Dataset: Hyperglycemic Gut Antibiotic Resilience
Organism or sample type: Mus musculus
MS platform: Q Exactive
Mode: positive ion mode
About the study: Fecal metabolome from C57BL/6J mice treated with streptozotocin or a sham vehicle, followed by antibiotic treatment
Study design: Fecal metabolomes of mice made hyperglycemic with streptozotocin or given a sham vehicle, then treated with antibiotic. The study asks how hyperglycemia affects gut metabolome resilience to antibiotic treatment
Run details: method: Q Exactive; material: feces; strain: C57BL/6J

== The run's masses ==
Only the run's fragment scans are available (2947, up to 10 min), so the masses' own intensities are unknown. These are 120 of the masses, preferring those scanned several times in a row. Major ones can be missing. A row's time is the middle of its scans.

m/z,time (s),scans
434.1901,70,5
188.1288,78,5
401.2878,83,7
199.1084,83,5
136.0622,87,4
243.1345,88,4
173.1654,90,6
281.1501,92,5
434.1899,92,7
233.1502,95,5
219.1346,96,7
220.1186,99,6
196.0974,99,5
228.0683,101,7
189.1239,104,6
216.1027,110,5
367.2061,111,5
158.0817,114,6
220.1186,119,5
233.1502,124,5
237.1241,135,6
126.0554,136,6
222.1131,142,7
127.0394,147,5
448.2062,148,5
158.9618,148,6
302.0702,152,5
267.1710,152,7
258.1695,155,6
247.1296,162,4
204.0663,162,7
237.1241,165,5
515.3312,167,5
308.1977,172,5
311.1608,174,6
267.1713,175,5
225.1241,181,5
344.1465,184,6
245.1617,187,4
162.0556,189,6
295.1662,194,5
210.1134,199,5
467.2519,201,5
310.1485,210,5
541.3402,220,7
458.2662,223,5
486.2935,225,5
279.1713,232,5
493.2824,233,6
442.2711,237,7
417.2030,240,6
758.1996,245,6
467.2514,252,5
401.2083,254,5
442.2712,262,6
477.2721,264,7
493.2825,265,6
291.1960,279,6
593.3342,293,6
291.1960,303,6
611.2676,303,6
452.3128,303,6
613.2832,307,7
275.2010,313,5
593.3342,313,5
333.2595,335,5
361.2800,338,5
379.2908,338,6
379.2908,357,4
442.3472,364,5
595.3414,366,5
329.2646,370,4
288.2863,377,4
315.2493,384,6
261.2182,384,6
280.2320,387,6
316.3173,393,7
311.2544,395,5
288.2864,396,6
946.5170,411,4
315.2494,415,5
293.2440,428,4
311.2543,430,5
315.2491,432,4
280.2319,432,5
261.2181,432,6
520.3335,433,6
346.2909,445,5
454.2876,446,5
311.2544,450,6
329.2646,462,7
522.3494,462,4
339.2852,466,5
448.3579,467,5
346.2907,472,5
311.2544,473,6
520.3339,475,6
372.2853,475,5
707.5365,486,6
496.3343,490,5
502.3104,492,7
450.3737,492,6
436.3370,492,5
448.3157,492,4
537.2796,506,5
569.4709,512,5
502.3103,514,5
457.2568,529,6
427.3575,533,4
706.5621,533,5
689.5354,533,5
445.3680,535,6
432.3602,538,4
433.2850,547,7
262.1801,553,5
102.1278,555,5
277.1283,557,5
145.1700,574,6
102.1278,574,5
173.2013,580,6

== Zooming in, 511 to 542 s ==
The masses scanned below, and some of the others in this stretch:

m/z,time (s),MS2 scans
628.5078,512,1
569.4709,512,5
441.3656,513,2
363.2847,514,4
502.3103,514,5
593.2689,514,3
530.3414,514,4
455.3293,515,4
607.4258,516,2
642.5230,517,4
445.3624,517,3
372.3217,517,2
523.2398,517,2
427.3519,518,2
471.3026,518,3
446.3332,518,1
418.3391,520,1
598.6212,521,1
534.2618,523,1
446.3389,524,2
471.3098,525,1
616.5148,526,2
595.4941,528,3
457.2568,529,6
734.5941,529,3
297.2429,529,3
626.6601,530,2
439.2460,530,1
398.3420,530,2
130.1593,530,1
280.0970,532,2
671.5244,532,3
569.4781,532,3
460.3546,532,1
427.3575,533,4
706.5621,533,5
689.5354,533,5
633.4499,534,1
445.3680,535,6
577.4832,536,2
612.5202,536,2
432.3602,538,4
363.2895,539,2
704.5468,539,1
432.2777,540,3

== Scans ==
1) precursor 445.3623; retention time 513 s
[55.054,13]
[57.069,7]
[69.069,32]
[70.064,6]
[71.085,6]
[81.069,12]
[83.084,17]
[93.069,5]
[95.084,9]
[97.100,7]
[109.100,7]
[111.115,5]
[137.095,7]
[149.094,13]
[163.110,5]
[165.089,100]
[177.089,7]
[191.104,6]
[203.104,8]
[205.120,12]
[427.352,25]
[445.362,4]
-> Mass differences fit H2O to 427.352. Low-mass fragments fit 57.069 C4H9+, 55.054 C4H7+. No formula scored well. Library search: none.

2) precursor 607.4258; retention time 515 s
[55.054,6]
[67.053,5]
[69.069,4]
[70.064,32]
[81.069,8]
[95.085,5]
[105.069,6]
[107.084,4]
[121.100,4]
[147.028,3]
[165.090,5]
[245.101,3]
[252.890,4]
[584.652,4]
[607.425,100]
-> Low-mass fragments fit 69.069 C5H9+, 55.054 C4H7+. No formula scored well. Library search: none.

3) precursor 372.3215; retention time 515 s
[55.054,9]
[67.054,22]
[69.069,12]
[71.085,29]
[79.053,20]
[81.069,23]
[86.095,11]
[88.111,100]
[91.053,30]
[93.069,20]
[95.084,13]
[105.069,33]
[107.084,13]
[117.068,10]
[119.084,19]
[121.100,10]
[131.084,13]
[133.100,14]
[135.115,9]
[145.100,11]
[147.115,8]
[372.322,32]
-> Low-mass fragments fit 67.054 C5H7+, 55.054 C4H7+. No formula scored well. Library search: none.

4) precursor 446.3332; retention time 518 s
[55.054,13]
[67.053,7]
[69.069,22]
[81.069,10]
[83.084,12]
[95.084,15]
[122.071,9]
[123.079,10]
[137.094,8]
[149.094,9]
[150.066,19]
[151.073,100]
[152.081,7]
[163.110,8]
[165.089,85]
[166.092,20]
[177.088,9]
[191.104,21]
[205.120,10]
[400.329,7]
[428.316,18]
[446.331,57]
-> Low-mass fragments fit 152.081 C7H10N3O+, 150.066 C7H8N3O+, 122.071 C6H8N3+, 55.054 C4H7+. No formula scored well. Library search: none.

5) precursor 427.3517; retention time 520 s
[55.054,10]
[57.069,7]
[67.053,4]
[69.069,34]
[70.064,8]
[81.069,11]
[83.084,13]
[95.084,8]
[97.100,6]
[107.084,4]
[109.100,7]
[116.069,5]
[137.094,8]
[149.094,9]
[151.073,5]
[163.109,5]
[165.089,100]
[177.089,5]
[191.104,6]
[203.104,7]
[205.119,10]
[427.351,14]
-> Low-mass fragments fit 57.069 C4H9+, 55.054 C4H7+. No formula scored well. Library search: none.

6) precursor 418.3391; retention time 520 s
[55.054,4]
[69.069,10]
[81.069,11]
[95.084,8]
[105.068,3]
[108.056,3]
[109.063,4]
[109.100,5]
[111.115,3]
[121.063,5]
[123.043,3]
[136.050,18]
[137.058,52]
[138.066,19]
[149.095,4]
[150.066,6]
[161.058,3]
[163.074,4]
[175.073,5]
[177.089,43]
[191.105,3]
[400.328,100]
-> Mass differences fit H2O to 400.328. Low-mass fragments fit 150.066 C7H8N3O+, 138.066 C6H8N3O+. No formula scored well. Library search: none.

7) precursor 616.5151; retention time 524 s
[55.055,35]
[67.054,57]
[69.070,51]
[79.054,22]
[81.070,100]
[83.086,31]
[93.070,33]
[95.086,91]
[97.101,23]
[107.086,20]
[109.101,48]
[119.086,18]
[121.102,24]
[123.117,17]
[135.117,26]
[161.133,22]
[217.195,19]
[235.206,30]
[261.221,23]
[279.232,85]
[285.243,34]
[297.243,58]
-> C35H70NO7+; most likely C35H66O7 as [M+NH4]+. No structure assigned. (p = 0.99). Likely class: Fatty Acyls.
Peak assignments: 55.055 C4H7+; 67.054 C5H7+; 69.070 C5H9+; 79.054 C6H7+; 81.070 C6H9+; 83.086 C6H11+; 93.070 C7H9+; 95.086 C7H11+; 97.101 C7H13+; 107.086 C8H11+; 109.101 C8H13+; 119.086 C9H11+; 121.102 C9H13+; 123.117 C9H15+; 135.117 C10H15+; 161.133 C12H17+; 217.195 C16H25+; 235.206 C16H27O+; 261.221 C18H29O+; 279.232 C18H31O2+; 285.243 C17H33O3+; 297.243 C18H33O3+

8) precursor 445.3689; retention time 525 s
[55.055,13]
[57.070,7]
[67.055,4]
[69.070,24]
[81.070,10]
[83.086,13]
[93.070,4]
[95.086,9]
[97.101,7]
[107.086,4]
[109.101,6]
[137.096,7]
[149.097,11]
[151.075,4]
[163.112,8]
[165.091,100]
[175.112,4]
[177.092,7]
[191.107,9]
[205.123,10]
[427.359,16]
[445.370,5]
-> Composition C29H49O3+; not identified further. (p = 1.00). Likely class: Prenol lipids.
Peak assignments: 55.055 C4H7+; 57.070 C4H9+; 67.055 C5H7+; 69.070 C5H9+; 81.070 C6H9+; 83.086 C6H11+; 93.070 C7H9+; 95.086 C7H11+; 97.101 C7H13+; 107.086 C8H11+; 109.101 C8H13+; 137.096 C9H13O+; 149.097 C10H13O+; 151.075 C9H11O2+; 163.112 C11H15O+; 165.091 C10H13O2+; 175.112 C12H15O+; 177.092 C11H13O2+; 191.107 C12H15O2+; 205.123 C13H17O2+; 427.359 C29H47O2+ (loss of H2O); 445.370 C29H49O3+ (precursor)

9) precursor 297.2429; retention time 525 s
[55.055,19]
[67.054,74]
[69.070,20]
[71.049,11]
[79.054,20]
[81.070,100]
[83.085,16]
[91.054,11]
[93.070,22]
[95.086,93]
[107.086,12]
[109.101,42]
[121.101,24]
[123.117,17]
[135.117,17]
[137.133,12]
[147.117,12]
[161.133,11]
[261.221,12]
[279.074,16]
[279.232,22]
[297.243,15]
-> Composition C18H33O3+; not identified further. (p = 1.00).
Peak assignments: 55.055 C4H7+; 67.054 C5H7+; 69.070 C5H9+; 71.049 C4H7O+; 79.054 C6H7+; 81.070 C6H9+; 83.085 C6H11+; 91.054 C7H7+; 93.070 C7H9+; 95.086 C7H11+; 107.086 C8H11+ (loss of C10H22O3); 109.101 C8H13+ (loss of C10H20O3); 121.101 C9H13+ (loss of C9H20O3); 123.117 C9H15+ (loss of C9H18O3); 135.117 C10H15+ (loss of C8H18O3); 137.133 C10H17+ (loss of C8H16O3); 147.117 C11H15+; 161.133 C12H17+; 261.221 C18H29O+ (loss of 2 H2O); 279.232 C18H31O2+ (loss of H2O); 297.243 C18H33O3+ (precursor)

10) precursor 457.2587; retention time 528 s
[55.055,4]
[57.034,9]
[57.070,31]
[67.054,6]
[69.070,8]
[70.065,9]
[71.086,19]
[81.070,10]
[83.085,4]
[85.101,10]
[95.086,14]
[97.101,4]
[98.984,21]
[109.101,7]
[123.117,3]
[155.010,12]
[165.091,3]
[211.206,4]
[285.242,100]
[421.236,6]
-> Tentatively the lipid LPG 14:0 (C20H41O9P, [M+H]+). (p = 0.68).
Peak assignments: 57.034 C3H5O+; 57.070 C4H9+; 67.054 C5H7+; 69.070 C5H9+; 71.086 C5H11+; 81.070 C6H9+; 85.101 C6H13+; 95.086 C7H11+; 98.984 H4O4P+; 109.101 C8H13+; 155.010 C3H8O5P+; 285.242 C17H33O3+ (loss of C3H9O6P); 421.236 C20H38O7P+ (loss of 2 H2O)

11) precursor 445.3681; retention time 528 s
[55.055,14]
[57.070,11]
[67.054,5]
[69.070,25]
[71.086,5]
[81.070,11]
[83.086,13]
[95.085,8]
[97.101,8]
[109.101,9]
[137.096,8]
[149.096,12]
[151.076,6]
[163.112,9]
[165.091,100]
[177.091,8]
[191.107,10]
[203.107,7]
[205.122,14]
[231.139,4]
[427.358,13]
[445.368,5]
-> Composition C29H49O3+; not identified further. (p = 1.00). Likely class: Prenol lipids.
Peak assignments: 55.055 C4H7+; 57.070 C4H9+; 67.054 C5H7+; 69.070 C5H9+; 71.086 C5H11+; 81.070 C6H9+; 83.086 C6H11+; 95.085 C7H11+; 97.101 C7H13+; 109.101 C8H13+; 137.096 C9H13O+; 149.096 C10H13O+; 151.076 C9H11O2+; 163.112 C11H15O+; 165.091 C10H13O2+; 177.091 C11H13O2+; 191.107 C12H15O2+; 203.107 C13H15O2+; 205.122 C13H17O2+; 231.139 C15H19O2+; 427.358 C29H47O2+ (loss of H2O); 445.368 C29H49O3+ (precursor)

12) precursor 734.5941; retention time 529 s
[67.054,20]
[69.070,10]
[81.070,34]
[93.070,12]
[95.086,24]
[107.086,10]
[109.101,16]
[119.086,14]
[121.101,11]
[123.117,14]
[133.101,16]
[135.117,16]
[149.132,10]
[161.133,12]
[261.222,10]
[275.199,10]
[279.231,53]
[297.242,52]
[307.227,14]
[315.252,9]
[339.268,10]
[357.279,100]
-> Tentative formulas, best first: C44H80NO7+, score 0.85. The first would be C44H79NO7 as [M+H]+. Under C44H80NO7+: peaks explained: 357.279 C24H37O2+, 339.268 C24H35O+, 315.252 C18H35O4+, 307.227 C19H31O3+, 297.242 C18H33O3+, 279.231 C18H31O2+, 261.222 C18H29O+, 161.133 C12H17+, 149.132 C11H17+, 135.117 C10H15+, 133.101 C10H13+, 123.117 C9H15+, 121.101 C9H13+, 119.086 C9H11+, 109.101 C8H13+, 107.086 C8H11+, 95.086 C7H11+, 93.070 C7H9+, 81.070 C6H9+, 69.070 C5H9+, 67.054 C5H7+. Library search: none.

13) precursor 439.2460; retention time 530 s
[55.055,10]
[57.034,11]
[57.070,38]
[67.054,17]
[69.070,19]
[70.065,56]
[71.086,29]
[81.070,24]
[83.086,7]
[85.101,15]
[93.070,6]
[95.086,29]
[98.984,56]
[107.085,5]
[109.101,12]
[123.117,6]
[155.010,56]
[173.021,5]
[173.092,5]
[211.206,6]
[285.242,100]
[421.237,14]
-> Appears at about the same time as scan 10, and together they fit one molecule, C20H41O9P, as [M+H]+ there and [M+H-H2O]+ here. Going by this scan only: Low-mass fragments fit 123.117 C9H15+, 109.101 C8H13+, 95.086 C7H11+, 93.070 C7H9+, 85.101 C6H13+, 83.086 C6H11+, 81.070 C6H9+, 71.086 C5H11+, 70.065 C4H8N+, 69.070 C5H9+, 67.054 C5H7+, 57.070 C4H9+, 57.034 C3H5O+, 55.055 C4H7+. No formula scored well. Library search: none.

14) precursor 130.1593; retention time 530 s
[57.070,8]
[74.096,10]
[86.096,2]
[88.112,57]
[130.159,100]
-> Composition C8H20N+; not identified further. (p = 1.00). Likely class: Organonitrogen compounds.
Peak assignments: 57.070 C4H9+ (loss of C4H11N); 74.096 C4H12N+ (loss of C4H8); 88.112 C5H14N+ (loss of C3H6); 130.159 C8H20N+ (precursor)

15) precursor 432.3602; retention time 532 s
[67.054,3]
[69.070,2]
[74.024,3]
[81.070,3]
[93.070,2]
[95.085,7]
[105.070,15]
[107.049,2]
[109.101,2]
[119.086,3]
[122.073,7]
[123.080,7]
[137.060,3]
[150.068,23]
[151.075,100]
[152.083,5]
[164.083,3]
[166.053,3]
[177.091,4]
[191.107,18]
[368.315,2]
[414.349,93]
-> C26H46N3O2+ fits the precursor's mass; [M+H]+ of C26H45N3O2. Structure not assigned.
Peak assignments: 95.085 C7H11+; 105.070 C8H9+; 123.080 C8H11O+; 150.068 C9H10O2+•; 151.075 C9H11O2+; 191.107 C12H15O2+; 414.349 C26H44N3O+ (loss of H2O)

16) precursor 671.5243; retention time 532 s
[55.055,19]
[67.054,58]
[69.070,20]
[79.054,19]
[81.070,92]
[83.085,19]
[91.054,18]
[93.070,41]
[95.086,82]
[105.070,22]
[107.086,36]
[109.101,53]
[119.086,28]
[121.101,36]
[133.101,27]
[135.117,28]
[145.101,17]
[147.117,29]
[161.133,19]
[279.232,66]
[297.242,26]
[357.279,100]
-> Low-mass fragments fit 161.133 C12H17+, 147.117 C11H15+, 145.101 C11H13+, 135.117 C10H15+, 133.101 C10H13+, 121.101 C9H13+, 119.086 C9H11+, 109.101 C8H13+, 107.086 C8H11+, 105.070 C8H9+, 95.086 C7H11+, 93.070 C7H9+, 91.054 C7H7+, 83.085 C6H11+, 81.070 C6H9+, 79.054 C6H7+, 69.070 C5H9+, 67.054 C5H7+, 55.055 C4H7+. Tentative formulas, best first: C42H71O6+, score 0.38. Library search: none.

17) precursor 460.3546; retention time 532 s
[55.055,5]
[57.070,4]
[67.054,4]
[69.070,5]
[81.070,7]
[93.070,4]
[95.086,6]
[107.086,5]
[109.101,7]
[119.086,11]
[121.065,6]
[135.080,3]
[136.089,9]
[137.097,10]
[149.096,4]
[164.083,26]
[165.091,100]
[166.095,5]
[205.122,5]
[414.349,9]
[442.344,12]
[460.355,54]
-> Mass differences fit H2O to 442.344. Tentative formulas, best first: C27H46N3O3+, score 0.84; C25H51NO4P+, score 0.15. The first would be C27H45N3O3 as [M+H]+. Under C27H46N3O3+: fragment formulas: 442.344 C27H44N3O2+, 414.349 C26H44N3O+, 205.122 C13H17O2+, 165.091 C10H13O2+, 137.097 C9H13O+, 121.065 C8H9O+, 119.086 C9H11+, 109.101 C8H13+, 107.086 C8H11+, 95.086 C7H11+, 81.070 C6H9+, 69.070 C5H9+, 55.055 C4H7+. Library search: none.

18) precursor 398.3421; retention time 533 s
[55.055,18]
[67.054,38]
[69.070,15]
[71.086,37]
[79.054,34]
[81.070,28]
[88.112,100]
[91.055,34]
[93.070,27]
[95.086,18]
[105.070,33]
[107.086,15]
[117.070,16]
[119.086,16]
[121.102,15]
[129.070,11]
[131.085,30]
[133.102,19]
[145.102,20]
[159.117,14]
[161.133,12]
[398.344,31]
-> *NCCCCC with * = one 22:6 acyl chain, C27H43NO, [M+H]+ (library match).
Peak assignments: 55.055 C4H7+; 67.054 C5H7+; 69.070 C5H9+; 71.086 C5H11+; 79.054 C6H7+; 81.070 C6H9+; 88.112 C5H14N+; 91.055 C7H7+; 93.070 C7H9+; 95.086 C7H11+; 105.070 C8H9+; 107.086 C8H11+; 117.070 C9H9+; 119.086 C9H11+; 121.102 C9H13+; 129.070 C10H9+; 131.085 C10H11+; 133.102 C10H13+; 145.102 C11H13+; 159.117 C12H15+; 161.133 C12H17+; 398.344 C27H44NO+ (precursor)

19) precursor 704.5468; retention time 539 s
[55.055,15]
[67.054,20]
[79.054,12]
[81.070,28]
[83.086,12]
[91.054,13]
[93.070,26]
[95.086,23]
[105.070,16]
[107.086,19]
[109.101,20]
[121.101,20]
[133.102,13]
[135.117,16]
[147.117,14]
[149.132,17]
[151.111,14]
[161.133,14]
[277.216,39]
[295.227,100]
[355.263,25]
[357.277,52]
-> Tentative composition C42H74NO7+. (p = 0.52).
Peak assignments: 55.055 C4H7+; 67.054 C5H7+; 79.054 C6H7+; 81.070 C6H9+; 83.086 C6H11+; 91.054 C7H7+; 93.070 C7H9+; 95.086 C7H11+; 105.070 C8H9+; 107.086 C8H11+; 109.101 C8H13+; 121.101 C9H13+; 133.102 C10H13+; 135.117 C10H15+; 147.117 C11H15+; 149.132 C11H17+; 151.111 C10H15O+; 161.133 C12H17+; 277.216 C18H29O2+; 295.227 C18H31O3+; 355.263 C24H35O2+; 357.277 C24H37O2+

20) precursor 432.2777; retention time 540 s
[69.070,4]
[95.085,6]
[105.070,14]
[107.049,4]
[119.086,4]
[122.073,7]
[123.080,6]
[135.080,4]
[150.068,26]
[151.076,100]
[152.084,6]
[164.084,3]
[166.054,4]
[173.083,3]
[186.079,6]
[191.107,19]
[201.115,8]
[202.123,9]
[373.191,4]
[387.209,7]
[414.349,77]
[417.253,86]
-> Low-mass fragments fit 123.080 C8H11O+, 105.070 C8H9+, 95.085 C7H11+. No formula scored well. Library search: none.

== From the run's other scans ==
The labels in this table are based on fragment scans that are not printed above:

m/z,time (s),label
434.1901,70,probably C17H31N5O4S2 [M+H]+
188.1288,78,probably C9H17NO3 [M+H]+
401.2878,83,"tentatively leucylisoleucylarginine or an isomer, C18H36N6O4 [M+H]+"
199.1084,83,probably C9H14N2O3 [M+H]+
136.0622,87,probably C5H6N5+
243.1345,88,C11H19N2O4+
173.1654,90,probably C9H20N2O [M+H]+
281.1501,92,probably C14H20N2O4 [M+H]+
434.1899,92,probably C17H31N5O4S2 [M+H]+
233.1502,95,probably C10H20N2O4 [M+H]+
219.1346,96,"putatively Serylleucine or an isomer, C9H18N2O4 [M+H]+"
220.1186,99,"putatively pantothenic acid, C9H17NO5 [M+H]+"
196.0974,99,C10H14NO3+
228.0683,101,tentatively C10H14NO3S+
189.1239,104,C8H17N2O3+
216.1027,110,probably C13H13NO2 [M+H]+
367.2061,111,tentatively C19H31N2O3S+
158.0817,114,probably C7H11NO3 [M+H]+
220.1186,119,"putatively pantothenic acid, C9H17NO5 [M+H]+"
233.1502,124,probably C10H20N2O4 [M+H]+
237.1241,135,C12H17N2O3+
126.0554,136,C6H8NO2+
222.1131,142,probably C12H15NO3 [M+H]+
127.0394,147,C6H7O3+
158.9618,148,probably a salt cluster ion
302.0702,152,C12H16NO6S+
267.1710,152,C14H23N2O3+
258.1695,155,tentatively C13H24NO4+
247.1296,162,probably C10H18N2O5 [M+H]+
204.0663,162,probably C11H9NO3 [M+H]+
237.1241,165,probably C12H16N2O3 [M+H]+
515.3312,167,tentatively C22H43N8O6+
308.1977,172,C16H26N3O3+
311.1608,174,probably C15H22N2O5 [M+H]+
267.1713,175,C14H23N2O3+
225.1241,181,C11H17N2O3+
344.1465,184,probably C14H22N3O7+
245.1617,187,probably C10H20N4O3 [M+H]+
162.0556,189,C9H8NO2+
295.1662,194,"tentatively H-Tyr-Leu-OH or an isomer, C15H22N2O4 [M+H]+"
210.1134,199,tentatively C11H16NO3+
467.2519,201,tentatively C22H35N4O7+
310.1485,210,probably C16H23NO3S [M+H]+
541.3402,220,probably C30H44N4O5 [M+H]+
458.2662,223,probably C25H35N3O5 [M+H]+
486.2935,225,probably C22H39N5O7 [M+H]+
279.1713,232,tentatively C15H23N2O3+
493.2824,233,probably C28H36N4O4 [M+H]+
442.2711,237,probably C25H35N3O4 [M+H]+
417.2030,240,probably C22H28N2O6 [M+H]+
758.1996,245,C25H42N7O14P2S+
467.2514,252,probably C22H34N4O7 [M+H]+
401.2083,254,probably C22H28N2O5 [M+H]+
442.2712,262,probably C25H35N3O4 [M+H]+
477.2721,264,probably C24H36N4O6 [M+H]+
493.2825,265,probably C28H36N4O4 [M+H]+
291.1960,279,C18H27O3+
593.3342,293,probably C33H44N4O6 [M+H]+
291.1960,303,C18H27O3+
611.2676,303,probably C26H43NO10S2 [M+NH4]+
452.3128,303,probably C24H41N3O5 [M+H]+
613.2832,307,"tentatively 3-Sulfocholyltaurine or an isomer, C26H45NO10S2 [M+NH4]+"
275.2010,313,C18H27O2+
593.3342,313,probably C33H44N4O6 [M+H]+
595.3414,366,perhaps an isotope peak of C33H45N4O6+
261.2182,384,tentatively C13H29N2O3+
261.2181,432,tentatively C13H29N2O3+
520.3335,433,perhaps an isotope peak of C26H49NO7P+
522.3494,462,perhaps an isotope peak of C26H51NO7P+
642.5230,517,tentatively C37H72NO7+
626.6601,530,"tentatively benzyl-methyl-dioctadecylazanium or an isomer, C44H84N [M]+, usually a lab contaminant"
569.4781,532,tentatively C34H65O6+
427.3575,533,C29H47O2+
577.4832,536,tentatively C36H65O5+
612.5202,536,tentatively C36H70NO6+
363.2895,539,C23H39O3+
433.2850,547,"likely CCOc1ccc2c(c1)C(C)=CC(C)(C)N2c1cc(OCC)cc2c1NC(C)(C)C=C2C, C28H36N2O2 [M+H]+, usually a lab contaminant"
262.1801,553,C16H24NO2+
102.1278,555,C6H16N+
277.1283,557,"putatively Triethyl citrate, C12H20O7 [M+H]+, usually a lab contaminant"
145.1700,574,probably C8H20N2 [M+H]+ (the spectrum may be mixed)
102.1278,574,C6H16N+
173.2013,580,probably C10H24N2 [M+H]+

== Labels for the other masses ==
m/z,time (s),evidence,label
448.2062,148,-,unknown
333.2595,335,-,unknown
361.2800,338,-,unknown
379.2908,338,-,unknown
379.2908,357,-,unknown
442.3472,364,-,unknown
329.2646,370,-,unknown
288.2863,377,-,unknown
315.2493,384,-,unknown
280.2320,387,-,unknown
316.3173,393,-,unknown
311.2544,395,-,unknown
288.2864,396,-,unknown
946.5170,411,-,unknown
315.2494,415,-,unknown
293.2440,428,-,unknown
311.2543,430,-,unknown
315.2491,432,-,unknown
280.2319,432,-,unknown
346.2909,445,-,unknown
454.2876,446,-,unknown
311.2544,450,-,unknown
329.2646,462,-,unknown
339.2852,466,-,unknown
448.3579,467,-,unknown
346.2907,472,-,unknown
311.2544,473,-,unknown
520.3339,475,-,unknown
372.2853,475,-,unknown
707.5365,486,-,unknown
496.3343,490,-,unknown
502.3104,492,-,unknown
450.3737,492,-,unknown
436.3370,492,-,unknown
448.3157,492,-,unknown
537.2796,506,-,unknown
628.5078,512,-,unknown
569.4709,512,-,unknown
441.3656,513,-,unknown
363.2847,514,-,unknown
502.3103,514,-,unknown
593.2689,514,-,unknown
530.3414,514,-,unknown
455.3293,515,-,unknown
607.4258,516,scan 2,unknown
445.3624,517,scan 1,unknown
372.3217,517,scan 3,unknown
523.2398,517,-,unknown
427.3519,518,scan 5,unknown
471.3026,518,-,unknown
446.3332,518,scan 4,unknown
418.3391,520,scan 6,unknown
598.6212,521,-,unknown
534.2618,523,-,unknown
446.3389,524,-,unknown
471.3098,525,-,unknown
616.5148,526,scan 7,probably C35H66O7 [M+NH4]+
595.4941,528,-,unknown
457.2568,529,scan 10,"tentatively LPG 14:0, C20H41O9P [M+H]+"
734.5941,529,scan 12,unknown
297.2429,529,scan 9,C18H33O3+
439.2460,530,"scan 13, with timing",probably [M+H-H2O]+ of the molecule that gives 457.2568 (tentatively LPG 14:0)
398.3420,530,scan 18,probably C27H43NO [M+H]+
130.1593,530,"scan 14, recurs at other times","C8H20N+ (perhaps background, or a peak's tail)"
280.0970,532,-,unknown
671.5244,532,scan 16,unknown
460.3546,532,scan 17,unknown
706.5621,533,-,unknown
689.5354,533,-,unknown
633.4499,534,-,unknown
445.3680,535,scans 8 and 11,C29H49O3+
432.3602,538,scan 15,probably C26H45N3O2 [M+H]+
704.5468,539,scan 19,tentatively C42H74NO7+
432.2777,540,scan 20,unknown

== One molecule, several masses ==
- At 529 s, 2 masses probably come from one molecule, tentatively LPG 14:0 (C20H41O9P): 457.2568 [M+H]+ and 439.2460 [M+H-H2O]+.